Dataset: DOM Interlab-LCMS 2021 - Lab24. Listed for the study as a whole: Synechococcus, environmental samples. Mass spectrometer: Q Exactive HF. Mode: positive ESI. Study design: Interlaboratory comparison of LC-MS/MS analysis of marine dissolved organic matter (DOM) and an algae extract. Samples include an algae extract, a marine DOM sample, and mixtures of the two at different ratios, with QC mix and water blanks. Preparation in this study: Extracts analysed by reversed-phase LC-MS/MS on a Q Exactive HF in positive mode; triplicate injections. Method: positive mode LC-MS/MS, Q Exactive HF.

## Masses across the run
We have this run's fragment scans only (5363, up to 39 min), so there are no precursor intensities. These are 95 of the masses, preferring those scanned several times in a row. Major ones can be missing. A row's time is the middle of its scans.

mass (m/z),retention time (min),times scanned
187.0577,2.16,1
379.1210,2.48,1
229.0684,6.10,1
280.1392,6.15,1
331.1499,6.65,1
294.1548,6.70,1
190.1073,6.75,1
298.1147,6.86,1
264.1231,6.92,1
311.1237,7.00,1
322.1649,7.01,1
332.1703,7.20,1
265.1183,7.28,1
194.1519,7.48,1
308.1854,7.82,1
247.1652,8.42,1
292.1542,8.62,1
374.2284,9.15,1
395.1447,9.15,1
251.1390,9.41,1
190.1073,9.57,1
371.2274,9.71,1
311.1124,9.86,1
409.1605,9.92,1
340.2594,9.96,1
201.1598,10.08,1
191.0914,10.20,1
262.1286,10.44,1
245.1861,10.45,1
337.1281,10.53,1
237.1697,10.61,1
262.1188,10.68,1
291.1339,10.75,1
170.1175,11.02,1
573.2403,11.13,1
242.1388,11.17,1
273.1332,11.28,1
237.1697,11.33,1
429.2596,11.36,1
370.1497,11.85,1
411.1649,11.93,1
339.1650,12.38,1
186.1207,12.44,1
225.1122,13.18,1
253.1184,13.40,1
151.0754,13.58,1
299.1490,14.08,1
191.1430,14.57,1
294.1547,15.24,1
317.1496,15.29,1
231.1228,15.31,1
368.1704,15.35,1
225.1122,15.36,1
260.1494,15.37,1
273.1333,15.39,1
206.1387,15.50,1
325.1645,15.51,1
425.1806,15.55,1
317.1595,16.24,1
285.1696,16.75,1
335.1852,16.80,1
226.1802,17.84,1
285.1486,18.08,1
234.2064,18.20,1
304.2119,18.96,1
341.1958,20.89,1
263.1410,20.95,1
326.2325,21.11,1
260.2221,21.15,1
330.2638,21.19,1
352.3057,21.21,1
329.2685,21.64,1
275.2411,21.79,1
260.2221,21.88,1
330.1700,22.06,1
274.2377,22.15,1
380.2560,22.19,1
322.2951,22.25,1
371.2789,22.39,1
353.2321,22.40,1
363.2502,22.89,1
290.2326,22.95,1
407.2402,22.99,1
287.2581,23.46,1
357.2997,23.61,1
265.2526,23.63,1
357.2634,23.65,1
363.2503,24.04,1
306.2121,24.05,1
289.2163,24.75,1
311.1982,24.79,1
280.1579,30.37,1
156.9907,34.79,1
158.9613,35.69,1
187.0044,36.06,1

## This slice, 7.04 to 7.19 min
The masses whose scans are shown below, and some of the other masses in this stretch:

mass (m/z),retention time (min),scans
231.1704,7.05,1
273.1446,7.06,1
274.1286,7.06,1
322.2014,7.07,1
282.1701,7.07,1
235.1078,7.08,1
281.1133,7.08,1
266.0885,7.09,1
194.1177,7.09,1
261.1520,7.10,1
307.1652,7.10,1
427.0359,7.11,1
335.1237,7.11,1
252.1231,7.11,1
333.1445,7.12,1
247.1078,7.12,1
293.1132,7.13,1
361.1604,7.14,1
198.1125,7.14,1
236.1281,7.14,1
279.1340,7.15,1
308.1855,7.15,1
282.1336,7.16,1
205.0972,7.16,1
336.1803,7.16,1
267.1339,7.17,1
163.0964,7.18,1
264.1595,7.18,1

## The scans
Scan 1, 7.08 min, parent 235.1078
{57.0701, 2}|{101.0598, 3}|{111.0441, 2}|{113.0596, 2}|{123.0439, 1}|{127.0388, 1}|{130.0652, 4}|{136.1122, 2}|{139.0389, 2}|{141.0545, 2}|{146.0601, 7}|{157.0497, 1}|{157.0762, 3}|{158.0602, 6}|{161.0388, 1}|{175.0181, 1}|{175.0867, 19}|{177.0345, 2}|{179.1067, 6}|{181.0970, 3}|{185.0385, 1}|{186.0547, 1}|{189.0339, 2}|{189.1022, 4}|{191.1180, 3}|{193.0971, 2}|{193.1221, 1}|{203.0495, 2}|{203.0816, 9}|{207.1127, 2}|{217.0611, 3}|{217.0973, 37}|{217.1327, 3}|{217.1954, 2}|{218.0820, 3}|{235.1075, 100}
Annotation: Composition C12H15N2O3+; not identified further. Estimated probability 1.00.
Fragment ions: 57.0701 C4H9+; 101.0598 C5H9O2+; 111.0441 C6H7O2+; 113.0596 C6H9O2+; 130.0652 C9H8N+; 136.1122 C9H14N+ loss of C3HNO3; 139.0389 C7H7O3+ loss of C5H8N2; 141.0545 C7H9O3+ loss of C5H6N2; 146.0601 C9H8NO+ loss of C3H7NO2; 157.0762 C10H9N2+ loss of C2H6O3; 158.0602 C10H8NO+ loss of C2H7NO2; 175.0867 C10H11N2O+ loss of C2H4O2; 179.1067 C11H15O2+ loss of CN2O; 181.0970 C9H13N2O2+ loss of C3H2O; 189.1022 C11H13N2O+ loss of CH2O2; 191.1180 C11H15N2O+ loss of CO2; 193.0971 C10H13N2O2+ loss of C2H2O; 203.0816 C11H11N2O2+ loss of CH4O; 207.1127 C11H15N2O2+ loss of CO; 217.0973 C12H13N2O2+ loss of H2O; 218.0820 C12H12NO3+ loss of NH3; 235.1075 C12H15N2O3+ precursor

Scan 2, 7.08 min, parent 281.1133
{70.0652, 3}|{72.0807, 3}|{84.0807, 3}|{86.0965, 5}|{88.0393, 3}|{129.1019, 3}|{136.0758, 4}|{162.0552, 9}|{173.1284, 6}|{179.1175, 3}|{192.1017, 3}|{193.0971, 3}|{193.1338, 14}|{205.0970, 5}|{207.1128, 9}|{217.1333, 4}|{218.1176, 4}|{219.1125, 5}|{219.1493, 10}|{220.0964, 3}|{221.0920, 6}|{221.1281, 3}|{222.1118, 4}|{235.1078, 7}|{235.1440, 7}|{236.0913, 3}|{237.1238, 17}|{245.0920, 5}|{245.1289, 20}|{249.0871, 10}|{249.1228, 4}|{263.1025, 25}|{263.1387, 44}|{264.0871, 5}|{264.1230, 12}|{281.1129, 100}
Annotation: Tentative composition C13H17N2O5+. Estimated probability 0.67.
Fragment ions: 70.0652 C4H8N+; 72.0807 C4H10N+; 84.0807 C5H10N+; 86.0965 C5H12N+; 88.0393 C3H6NO2+; 129.1019 C6H13N2O+; 136.0758 C8H10NO+; 162.0552 C9H8NO2+; 179.1175 C10H15N2O+; 192.1017 C11H14NO2+ loss of C2H3NO3; 193.0971 C10H13N2O2+ loss of C3H4O3; 193.1338 C11H17N2O+ loss of C2O4; 205.0970 C11H13N2O2+ loss of C2H4O3; 207.1128 C11H15N2O2+ loss of C2H2O3; 219.1125 C12H15N2O2+ loss of CH2O3; 220.0964 C12H14NO3+ loss of CH3NO2; 221.0920 C11H13N2O3+ loss of C2H4O2; 222.1118 C12H16NO3+ loss of CHNO2; 235.1078 C12H15N2O3+ loss of CH2O2; 236.0913 C12H14NO4+ loss of CH3NO; 237.1238 C12H17N2O3+ loss of CO2; 245.0920 C13H13N2O3+ loss of 2 H2O; 249.0871 C12H13N2O4+ loss of CH4O; 263.1025 C13H15N2O4+ loss of H2O; 264.0871 C13H14NO5+ loss of NH3; 281.1129 C13H17N2O5+ precursor

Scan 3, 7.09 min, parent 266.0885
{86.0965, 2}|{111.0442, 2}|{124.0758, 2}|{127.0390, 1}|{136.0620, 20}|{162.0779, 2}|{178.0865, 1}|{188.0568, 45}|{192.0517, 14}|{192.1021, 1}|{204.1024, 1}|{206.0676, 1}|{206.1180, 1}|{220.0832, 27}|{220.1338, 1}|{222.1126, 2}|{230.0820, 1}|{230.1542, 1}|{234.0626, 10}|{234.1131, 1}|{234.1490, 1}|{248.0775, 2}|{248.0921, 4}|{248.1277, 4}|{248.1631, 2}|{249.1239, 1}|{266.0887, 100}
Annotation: C10H12N5O4+; most likely C10H11N5O4 as [M+H]+. No structure assigned. Estimated probability 0.96. Class: Carboxylic acids and derivatives.
Fragment ions: 136.0620 C5H6N5+; 188.0568 C8H6N5O+ loss of C2H6O3; 192.0517 C7H6N5O2+ loss of C3H6O2; 220.0832 C9H10N5O2+ loss of CH2O2; 234.0626 C9H8N5O3+ loss of CH4O; 266.0887 C10H12N5O4+ precursor
Possible structures for C10H11N5O4 [M+H]+ (probability): COC(=O)CC(Nc1ncnc2nc[nH]c12)C(=O)O (in silico): 0.10; 2-(7H-purin-6-ylamino)pentanedioic acid, O=C(O)CCC(Nc1ncnc2nc[nH]c12)C(=O)O: 0.04; none of these: 0.86

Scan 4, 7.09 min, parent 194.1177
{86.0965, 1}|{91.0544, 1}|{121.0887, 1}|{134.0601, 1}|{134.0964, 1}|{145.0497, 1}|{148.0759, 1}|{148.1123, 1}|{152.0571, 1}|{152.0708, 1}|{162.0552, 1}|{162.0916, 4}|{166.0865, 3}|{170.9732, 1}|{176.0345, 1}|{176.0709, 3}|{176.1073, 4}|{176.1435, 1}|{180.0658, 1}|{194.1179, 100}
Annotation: C11H16NO2+; most likely C11H15NO2 as [M+H]+. No structure assigned. Estimated probability 0.74.
Fragment ions: 86.0965 C5H12N+; 91.0544 C7H7+; 121.0887 C8H11N+•; 134.0601 C8H8NO+ loss of C3H8O; 134.0964 C9H12N+ loss of C2H4O2; 148.0759 C9H10NO+ loss of C2H6O; 148.1123 C10H14N+ loss of CH2O2; 152.0708 C8H10NO2+ loss of C3H6; 162.0916 C10H12NO+ loss of CH4O; 166.0865 C9H12NO2+ loss of C2H4; 176.1073 C11H14NO+ loss of H2O; 194.1179 C11H16NO2+ precursor

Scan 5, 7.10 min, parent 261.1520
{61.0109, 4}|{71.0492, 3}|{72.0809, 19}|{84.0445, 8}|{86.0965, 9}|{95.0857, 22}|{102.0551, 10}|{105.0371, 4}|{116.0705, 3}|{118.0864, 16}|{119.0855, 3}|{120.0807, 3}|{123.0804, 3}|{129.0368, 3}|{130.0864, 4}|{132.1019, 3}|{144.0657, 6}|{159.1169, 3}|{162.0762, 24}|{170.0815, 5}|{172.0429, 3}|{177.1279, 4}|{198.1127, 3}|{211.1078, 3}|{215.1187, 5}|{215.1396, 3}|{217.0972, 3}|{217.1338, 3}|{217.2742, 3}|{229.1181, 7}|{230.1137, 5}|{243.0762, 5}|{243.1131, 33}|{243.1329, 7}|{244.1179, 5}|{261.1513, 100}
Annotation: By mass alone: 132.1019 C6H14NO2+, 118.0864 C5H12NO2+, 95.0857 C7H11+, 72.0809 C4H10N+, 71.0492 C4H7O+.

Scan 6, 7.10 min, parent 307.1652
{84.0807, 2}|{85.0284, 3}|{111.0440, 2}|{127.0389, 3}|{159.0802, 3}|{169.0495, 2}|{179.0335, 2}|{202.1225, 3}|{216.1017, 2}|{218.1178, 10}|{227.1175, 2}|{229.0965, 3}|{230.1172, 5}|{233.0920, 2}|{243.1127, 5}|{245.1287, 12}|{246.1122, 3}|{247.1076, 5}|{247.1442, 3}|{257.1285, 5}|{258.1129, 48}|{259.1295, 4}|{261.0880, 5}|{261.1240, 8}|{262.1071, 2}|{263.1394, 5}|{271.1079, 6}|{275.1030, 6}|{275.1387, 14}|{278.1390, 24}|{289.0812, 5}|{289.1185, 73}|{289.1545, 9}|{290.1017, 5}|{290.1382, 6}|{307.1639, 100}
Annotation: Tentative composition C16H23N2O4+. This spectrum alone may not be enough to confirm it. Estimated probability 0.75.
Fragment ions: 85.0284 C4H5O2+; 127.0389 C6H7O3+; 218.1178 C13H16NO2+ loss of C3H7NO2; 229.0965 C13H13N2O2+; 230.1172 C14H16NO2+ loss of C2H7NO2; 243.1127 C14H15N2O2+; 245.1287 C14H17N2O2+ loss of C2H6O2; 246.1122 C14H16NO3+ loss of C2H7NO; 247.1076 C13H15N2O3+ loss of C3H8O; 247.1442 C14H19N2O2+ loss of C2H4O2; 257.1285 C15H17N2O2+; 258.1129 C15H16NO3+; 261.1240 C14H17N2O3+ loss of C2H6O; 263.1394 C14H19N2O3+ loss of C2H4O; 275.1387 C15H19N2O3+ loss of CH4O; 278.1390 C15H20NO4+ loss of CH3N; 289.1545 C16H21N2O3+ loss of H2O; 290.1382 C16H20NO4+ loss of NH3; 307.1639 C16H23N2O4+ precursor
Possible structures for C16H22N2O4 [M+H]+ (probability): COC(=O)C(CCC(=O)NCCc1ccccc1)NC(C)=O (in silico): 0.13; none of these: 0.87

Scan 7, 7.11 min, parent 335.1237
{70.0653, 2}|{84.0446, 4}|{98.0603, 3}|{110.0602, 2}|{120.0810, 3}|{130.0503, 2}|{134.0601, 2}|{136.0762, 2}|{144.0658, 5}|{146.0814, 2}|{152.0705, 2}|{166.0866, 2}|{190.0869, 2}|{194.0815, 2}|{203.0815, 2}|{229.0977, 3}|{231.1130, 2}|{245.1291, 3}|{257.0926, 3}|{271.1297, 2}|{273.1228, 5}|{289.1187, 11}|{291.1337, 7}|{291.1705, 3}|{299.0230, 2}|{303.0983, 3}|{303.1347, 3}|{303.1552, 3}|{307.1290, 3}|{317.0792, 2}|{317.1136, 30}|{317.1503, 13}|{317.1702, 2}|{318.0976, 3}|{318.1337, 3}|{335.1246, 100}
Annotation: C16H19N2O6+; most likely C16H18N2O6 as [M+H]+. No structure assigned. Estimated probability 0.83.
Fragment ions: 70.0653 C4H8N+; 84.0446 C4H6NO+; 98.0603 C5H8NO+; 110.0602 C6H8NO+; 120.0810 C8H10N+; 130.0503 C5H8NO3+; 134.0601 C8H8NO+; 136.0762 C8H10NO+; 144.0658 C6H10NO3+; 146.0814 C6H12NO3+; 152.0705 C8H10NO2+; 166.0866 C9H12NO2+; 190.0869 C11H12NO2+; 194.0815 C10H12NO3+; 203.0815 C11H11N2O2+; 229.0977 C13H13N2O2+; 231.1130 C13H15N2O2+; 245.1291 C14H17N2O2+ loss of C2H2O4; 257.0926 C14H13N2O3+ loss of C2H6O3; 273.1228 C15H17N2O3+ loss of CH2O3; 289.1187 C15H17N2O4+ loss of CH2O2; 291.1337 C15H19N2O4+ loss of CO2; 303.0983 C15H15N2O5+ loss of CH4O; 307.1290 C15H19N2O5+ loss of CO; 317.1136 C16H17N2O5+ loss of H2O; 318.0976 C16H16NO6+ loss of NH3; 335.1246 C16H19N2O6+ precursor
Possible structures for C16H18N2O6 [M+H]+ (probability): O=C1C=C(N2CCCC2C(=O)O)C(=O)C=C1N1CCCC1C(=O)O: 0.16; O=C(O)CCCC(NC(=O)Cc1c[nH]c2ccc(O)cc12)C(=O)O (in silico): 0.12; O=C(O)CCC(NC(Cc1c[nH]c2ccccc12)C(=O)O)C(=O)O: 0.09; none of these: 0.63

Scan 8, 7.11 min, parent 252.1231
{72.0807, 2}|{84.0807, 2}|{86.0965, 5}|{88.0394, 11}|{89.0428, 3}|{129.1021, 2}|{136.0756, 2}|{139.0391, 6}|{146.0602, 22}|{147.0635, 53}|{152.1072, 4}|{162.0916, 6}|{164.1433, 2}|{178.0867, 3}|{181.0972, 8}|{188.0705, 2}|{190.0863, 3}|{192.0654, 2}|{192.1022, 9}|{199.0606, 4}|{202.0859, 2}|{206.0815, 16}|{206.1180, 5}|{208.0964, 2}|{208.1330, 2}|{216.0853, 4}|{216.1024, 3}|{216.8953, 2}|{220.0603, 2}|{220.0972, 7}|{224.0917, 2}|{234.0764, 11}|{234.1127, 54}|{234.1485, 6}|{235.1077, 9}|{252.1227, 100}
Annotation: C13H18NO4+; most likely C13H17NO4 as [M+H]+. No structure assigned. Estimated probability 0.88.
Fragment ions: 86.0965 C5H12N+; 88.0394 C3H6NO2+; 139.0391 C7H7O3+; 146.0602 C9H8NO+; 152.1072 C9H14NO+; 162.0916 C10H12NO+ loss of C3H6O3; 178.0867 C10H12NO2+ loss of C3H6O2; 188.0705 C11H10NO2+; 190.0863 C11H12NO2+ loss of C2H6O2; 192.0654 C10H10NO3+ loss of C3H8O; 192.1022 C11H14NO2+ loss of C2H4O2; 206.0815 C11H12NO3+ loss of C2H6O; 206.1180 C12H16NO2+ loss of CH2O2; 208.1330 C12H18NO2+ loss of CO2; 216.1024 C13H14NO2+ loss of 2 H2O; 220.0972 C12H14NO3+ loss of CH4O; 224.0917 C11H14NO4+ loss of C2H4; 234.1127 C13H16NO3+ loss of H2O; 252.1227 C13H18NO4+ precursor

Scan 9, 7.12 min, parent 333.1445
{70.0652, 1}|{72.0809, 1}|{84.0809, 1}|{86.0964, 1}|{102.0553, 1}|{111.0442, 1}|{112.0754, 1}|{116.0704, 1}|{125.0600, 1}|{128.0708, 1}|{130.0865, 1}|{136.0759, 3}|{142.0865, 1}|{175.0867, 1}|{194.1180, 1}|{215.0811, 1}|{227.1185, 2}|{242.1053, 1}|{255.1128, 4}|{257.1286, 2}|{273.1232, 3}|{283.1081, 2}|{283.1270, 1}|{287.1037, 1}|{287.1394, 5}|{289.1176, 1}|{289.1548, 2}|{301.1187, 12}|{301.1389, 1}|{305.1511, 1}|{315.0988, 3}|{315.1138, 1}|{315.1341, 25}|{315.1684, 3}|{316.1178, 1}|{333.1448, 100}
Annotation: C17H21N2O5+; most likely C17H20N2O5 as [M+H]+. No structure assigned. Estimated probability 0.86.
Fragment ions: 84.0809 C5H10N+; 136.0759 C8H10NO+; 175.0867 C10H11N2O+; 194.1180 C11H16NO2+; 227.1185 C14H15N2O+; 255.1128 C15H15N2O2+ loss of C2H6O3; 257.1286 C15H17N2O2+ loss of C2H4O3; 273.1232 C15H17N2O3+ loss of C2H4O2; 283.1081 C16H15N2O3+; 287.1037 C15H15N2O4+ loss of C2H6O; 287.1394 C16H19N2O3+ loss of CH2O2; 289.1176 C15H17N2O4+ loss of C2H4O; 289.1548 C16H21N2O3+ loss of CO2; 301.1187 C16H17N2O4+ loss of CH4O; 315.1341 C17H19N2O4+ loss of H2O; 316.1178 C17H18NO5+ loss of NH3; 333.1448 C17H21N2O5+ precursor

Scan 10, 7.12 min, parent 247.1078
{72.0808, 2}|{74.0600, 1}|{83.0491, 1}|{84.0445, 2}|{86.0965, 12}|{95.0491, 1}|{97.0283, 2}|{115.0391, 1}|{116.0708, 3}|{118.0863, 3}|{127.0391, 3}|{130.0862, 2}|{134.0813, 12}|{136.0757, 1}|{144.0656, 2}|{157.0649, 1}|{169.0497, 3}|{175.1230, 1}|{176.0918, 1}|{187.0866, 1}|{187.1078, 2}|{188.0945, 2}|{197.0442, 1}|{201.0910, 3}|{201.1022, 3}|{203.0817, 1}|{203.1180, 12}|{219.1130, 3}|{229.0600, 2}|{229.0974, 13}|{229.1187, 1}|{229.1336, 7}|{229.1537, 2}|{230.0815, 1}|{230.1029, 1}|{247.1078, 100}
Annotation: C13H15N2O3+; most likely C13H14N2O3 as [M+H]+. No structure assigned. Estimated probability 0.86.
Fragment ions: 72.0808 C4H10N+; 74.0600 C3H8NO+; 83.0491 C5H7O+; 84.0445 C4H6NO+; 95.0491 C6H7O+; 97.0283 C5H5O2+; 115.0391 C5H7O3+; 116.0708 C5H10NO2+; 127.0391 C6H7O3+; 136.0757 C8H10NO+; 144.0656 C6H10NO3+; 157.0649 C11H9O+ loss of C2H6N2O2; 175.1230 C11H15N2+ loss of C2O3; 187.0866 C11H11N2O+ loss of C2H4O2; 188.0945 C11H12N2O+•; 201.1022 C12H13N2O+ loss of CH2O2; 203.0817 C11H11N2O2+ loss of C2H4O; 203.1180 C12H15N2O+ loss of CO2; 219.1130 C12H15N2O2+ loss of CO; 229.0974 C13H13N2O2+ loss of H2O; 230.0815 C13H12NO3+ loss of NH3; 247.1078 C13H15N2O3+ precursor

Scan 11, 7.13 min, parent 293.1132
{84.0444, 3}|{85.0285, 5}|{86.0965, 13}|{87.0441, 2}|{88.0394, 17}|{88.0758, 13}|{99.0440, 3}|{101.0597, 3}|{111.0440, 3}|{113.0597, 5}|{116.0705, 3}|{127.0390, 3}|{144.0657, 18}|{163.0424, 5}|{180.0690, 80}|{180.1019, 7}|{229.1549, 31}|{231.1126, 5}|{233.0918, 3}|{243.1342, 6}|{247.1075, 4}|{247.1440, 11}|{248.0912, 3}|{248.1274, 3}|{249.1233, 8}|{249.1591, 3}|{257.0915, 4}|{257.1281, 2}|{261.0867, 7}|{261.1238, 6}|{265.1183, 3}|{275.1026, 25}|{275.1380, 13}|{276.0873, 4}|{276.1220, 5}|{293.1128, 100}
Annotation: Tentative composition C14H17N2O5+. Estimated probability 0.72.
Fragment ions: 85.0285 C4H5O2+; 86.0965 C5H12N+; 88.0394 C3H6NO2+; 88.0758 C4H10NO+; 101.0597 C5H9O2+; 113.0597 C6H9O2+; 116.0705 C5H10NO2+; 144.0657 C6H10NO3+; 180.0690 C12H8N2+•; 180.1019 C10H14NO2+; 231.1126 C13H15N2O2+ loss of CH2O3; 233.0918 C12H13N2O3+ loss of C2H4O2; 247.1075 C13H15N2O3+ loss of CH2O2; 249.1233 C13H17N2O3+ loss of CO2; 257.0915 C14H13N2O3+ loss of 2 H2O; 261.0867 C13H13N2O4+ loss of CH4O; 275.1026 C14H15N2O4+ loss of H2O; 276.0873 C14H14NO5+ loss of NH3; 293.1128 C14H17N2O5+ precursor

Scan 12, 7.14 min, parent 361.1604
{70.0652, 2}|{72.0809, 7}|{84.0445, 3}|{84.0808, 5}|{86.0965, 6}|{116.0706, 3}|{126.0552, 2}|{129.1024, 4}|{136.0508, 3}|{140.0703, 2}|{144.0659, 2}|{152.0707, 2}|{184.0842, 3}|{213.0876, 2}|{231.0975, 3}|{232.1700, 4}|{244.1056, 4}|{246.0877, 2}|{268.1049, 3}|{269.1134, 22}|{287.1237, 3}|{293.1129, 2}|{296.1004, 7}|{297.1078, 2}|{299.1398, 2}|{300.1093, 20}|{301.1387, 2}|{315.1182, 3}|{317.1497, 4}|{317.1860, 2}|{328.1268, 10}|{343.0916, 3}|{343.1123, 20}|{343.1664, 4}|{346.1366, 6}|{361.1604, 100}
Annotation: Losses from the precursor: C2H6O to 315.1182, C2H4O2 to 301.1387. By mass alone: 152.0707 C8H10NO2+, 144.0659 C6H10NO3+, 140.0703 C7H10NO2+, 129.1024 C6H13N2O+, 126.0552 C6H8NO2+, 116.0706 C5H10NO2+, 86.0965 C5H12N+, 84.0808 C5H10N+, 84.0445 C4H6NO+, 72.0809 C4H10N+, 70.0652 C4H8N+. Possible markers: 86.0965 (leucine or isoleucine immonium), 84.0808 (lysine or pipecolate immonium).

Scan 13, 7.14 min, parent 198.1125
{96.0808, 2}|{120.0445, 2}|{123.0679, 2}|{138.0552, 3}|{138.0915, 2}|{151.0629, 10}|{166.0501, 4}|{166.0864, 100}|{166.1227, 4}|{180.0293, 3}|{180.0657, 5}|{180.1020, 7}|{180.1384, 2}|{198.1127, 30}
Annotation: C10H16NO3+; most likely C10H15NO3 as [M+H]+. No structure assigned. Estimated probability 0.96.
Fragment ions: 166.0864 C9H12NO2+ loss of CH4O; 180.1020 C10H14NO2+ loss of H2O; 198.1127 C10H16NO3+ precursor

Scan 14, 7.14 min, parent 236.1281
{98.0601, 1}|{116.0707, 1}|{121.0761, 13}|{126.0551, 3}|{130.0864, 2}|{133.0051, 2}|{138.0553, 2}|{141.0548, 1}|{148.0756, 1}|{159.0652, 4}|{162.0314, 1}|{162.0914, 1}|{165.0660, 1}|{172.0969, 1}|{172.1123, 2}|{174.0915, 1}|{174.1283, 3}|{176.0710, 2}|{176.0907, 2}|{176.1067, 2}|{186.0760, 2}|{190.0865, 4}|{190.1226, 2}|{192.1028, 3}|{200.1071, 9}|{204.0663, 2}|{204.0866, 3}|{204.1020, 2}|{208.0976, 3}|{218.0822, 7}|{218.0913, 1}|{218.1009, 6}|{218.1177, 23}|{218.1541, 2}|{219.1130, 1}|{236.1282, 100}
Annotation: Composition C13H18NO3+; not identified further. Estimated probability 0.99.
Fragment ions: 98.0601 C5H8NO+; 116.0707 C5H10NO2+; 126.0551 C6H8NO2+; 130.0864 C6H12NO2+; 138.0553 C7H8NO2+ loss of C6H10O; 141.0548 C7H9O3+ loss of C6H9N; 148.0756 C9H10NO+ loss of C4H8O2; 162.0914 C10H12NO+ loss of C3H6O2; 172.0969 C8H14NO3+ loss of C5H4; 172.1123 C12H14N+ loss of CH2O2 + H2O; 174.0915 C11H12NO+ loss of C2H6O2; 174.1283 C12H16N+ loss of CH2O3; 176.0710 C10H10NO2+ loss of C3H8O; 176.1067 C11H14NO+ loss of C2H4O2; 190.0865 C11H12NO2+ loss of C2H6O; 190.1226 C12H16NO+ loss of CH2O2; 192.1028 C11H14NO2+ loss of C2H4O; 200.1071 C13H14NO+ loss of 2 H2O; 204.1020 C12H14NO2+ loss of CH4O; 208.0976 C11H14NO3+ loss of C2H4; 218.1177 C13H16NO2+ loss of H2O; 236.1282 C13H18NO3+ precursor

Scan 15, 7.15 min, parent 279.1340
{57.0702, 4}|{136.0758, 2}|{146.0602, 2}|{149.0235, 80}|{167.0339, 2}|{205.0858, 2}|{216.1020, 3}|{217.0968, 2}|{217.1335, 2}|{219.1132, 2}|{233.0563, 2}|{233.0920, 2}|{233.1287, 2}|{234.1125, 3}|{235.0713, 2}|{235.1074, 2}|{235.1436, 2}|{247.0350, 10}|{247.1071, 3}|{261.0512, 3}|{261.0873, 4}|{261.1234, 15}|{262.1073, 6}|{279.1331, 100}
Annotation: Composition C14H19N2O4+; not identified further. Estimated probability 0.99.
Fragment ions: 57.0702 C4H9+; 149.0235 C8H5O3+; 247.1071 C13H15N2O3+ loss of CH4O; 261.1234 C14H17N2O3+ loss of H2O; 262.1073 C14H16NO4+ loss of NH3; 279.1331 C14H19N2O4+ precursor

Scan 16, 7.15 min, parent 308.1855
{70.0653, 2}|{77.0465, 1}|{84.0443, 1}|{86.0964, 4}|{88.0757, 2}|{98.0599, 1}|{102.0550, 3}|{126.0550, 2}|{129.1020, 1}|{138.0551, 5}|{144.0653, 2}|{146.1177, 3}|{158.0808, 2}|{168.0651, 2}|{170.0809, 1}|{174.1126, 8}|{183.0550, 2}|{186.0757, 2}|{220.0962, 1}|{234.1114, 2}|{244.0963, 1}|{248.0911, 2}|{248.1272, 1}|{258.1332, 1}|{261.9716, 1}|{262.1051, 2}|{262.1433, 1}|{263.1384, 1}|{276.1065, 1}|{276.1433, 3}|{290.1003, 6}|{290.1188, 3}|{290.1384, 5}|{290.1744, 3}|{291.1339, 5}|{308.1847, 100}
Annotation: Tentative composition C17H26NO4+. This spectrum alone may not be enough to confirm it. Estimated probability 0.61.
Fragment ions: 158.0808 C7H12NO3+; 168.0651 C8H10NO3+; 170.0809 C8H12NO3+; 174.1126 C8H16NO3+; 186.0757 C8H12NO4+; 220.0962 C12H14NO3+ loss of C5H12O; 262.1433 C15H20NO3+ loss of C2H6O; 290.1744 C17H24NO3+ loss of H2O; 308.1847 C17H26NO4+ precursor

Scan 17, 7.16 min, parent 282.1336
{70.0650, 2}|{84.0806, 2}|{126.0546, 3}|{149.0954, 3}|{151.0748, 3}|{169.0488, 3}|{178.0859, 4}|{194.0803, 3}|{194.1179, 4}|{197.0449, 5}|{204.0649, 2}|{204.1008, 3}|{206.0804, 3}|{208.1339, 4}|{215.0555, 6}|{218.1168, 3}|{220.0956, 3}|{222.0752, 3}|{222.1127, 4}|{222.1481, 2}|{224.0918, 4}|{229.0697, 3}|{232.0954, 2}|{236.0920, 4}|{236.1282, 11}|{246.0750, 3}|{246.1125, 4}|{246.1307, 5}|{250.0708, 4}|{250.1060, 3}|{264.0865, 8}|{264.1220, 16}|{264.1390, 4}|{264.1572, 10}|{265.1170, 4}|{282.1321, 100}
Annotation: C14H20NO5+; most likely C14H19NO5 as [M+H]+. No structure assigned.

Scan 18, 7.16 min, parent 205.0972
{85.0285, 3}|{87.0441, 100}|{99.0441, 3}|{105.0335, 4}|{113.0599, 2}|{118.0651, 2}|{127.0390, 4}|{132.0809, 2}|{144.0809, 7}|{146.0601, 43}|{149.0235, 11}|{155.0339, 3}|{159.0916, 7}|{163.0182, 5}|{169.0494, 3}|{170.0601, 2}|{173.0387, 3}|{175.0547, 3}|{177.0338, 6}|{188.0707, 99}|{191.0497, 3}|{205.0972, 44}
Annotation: Composition C11H13N2O2+; not identified further. Estimated probability 1.00. Class: Indoles and derivatives.
Fragment ions: 87.0441 C4H7O2+; 144.0809 C10H10N+ loss of CH3NO2; 146.0601 C9H8NO+ loss of C2H5NO; 159.0916 C10H11N2+ loss of CH2O2; 188.0707 C11H10NO2+ loss of NH3; 205.0972 C11H13N2O2+ precursor

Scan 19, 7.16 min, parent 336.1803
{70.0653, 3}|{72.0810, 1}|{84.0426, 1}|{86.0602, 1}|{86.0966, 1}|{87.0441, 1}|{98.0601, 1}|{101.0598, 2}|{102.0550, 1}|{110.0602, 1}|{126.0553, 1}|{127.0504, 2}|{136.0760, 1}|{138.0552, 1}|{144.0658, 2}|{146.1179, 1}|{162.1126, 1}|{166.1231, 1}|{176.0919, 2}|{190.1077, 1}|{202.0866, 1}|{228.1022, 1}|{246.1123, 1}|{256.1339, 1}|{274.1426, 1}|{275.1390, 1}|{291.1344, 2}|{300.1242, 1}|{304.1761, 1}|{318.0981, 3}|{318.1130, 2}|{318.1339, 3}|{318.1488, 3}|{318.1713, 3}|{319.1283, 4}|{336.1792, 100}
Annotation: Tentative composition C18H26NO5+. This scan alone may not settle the call. Estimated probability 0.79.
Fragment ions: 70.0653 C4H8N+; 72.0810 C4H10N+; 86.0602 C4H8NO+; 86.0966 C5H12N+; 87.0441 C4H7O2+; 98.0601 C5H8NO+; 101.0598 C5H9O2+; 102.0550 C4H8NO2+; 110.0602 C6H8NO+; 126.0553 C6H8NO2+; 136.0760 C8H10NO+; 138.0552 C7H8NO2+; 144.0658 C6H10NO3+; 146.1179 C7H16NO2+; 162.1126 C7H16NO3+; 166.1231 C10H16NO+; 176.0919 C7H14NO4+; 190.1077 C8H16NO4+; 202.0866 C12H12NO2+; 246.1123 C14H16NO3+ loss of C4H10O2; 256.1339 C16H18NO2+; 336.1792 C18H26NO5+ precursor

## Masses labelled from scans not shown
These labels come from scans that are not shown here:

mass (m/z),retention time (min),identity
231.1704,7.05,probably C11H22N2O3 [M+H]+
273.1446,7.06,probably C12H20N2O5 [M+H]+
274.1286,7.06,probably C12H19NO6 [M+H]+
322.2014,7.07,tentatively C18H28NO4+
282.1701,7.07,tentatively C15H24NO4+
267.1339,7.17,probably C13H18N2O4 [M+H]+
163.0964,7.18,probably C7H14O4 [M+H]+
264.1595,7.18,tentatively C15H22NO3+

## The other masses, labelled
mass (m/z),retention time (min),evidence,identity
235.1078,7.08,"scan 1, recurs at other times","C12H15N2O3+ (perhaps background, or a peak's tail)"
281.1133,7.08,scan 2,tentatively C13H17N2O5+
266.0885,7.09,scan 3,probably C10H11N5O4 [M+H]+
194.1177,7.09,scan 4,probably C11H15NO2 [M+H]+
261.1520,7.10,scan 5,no label
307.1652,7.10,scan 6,tentatively C16H23N2O4+
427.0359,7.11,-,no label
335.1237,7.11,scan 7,probably C16H18N2O6 [M+H]+
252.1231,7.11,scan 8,probably C13H17NO4 [M+H]+
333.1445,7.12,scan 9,probably C17H20N2O5 [M+H]+
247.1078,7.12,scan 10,probably C13H14N2O3 [M+H]+
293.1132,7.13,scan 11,tentatively C14H17N2O5+
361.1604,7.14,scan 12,no label
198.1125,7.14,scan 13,probably C10H15NO3 [M+H]+
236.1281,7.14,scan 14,C13H18NO3+
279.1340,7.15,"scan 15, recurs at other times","C14H19N2O4+ (perhaps background, or a peak's tail)"
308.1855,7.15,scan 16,tentatively C17H26NO4+
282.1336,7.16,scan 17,probably C14H19NO5 [M+H]+
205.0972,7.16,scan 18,C11H13N2O2+
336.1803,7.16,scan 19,tentatively C18H26NO5+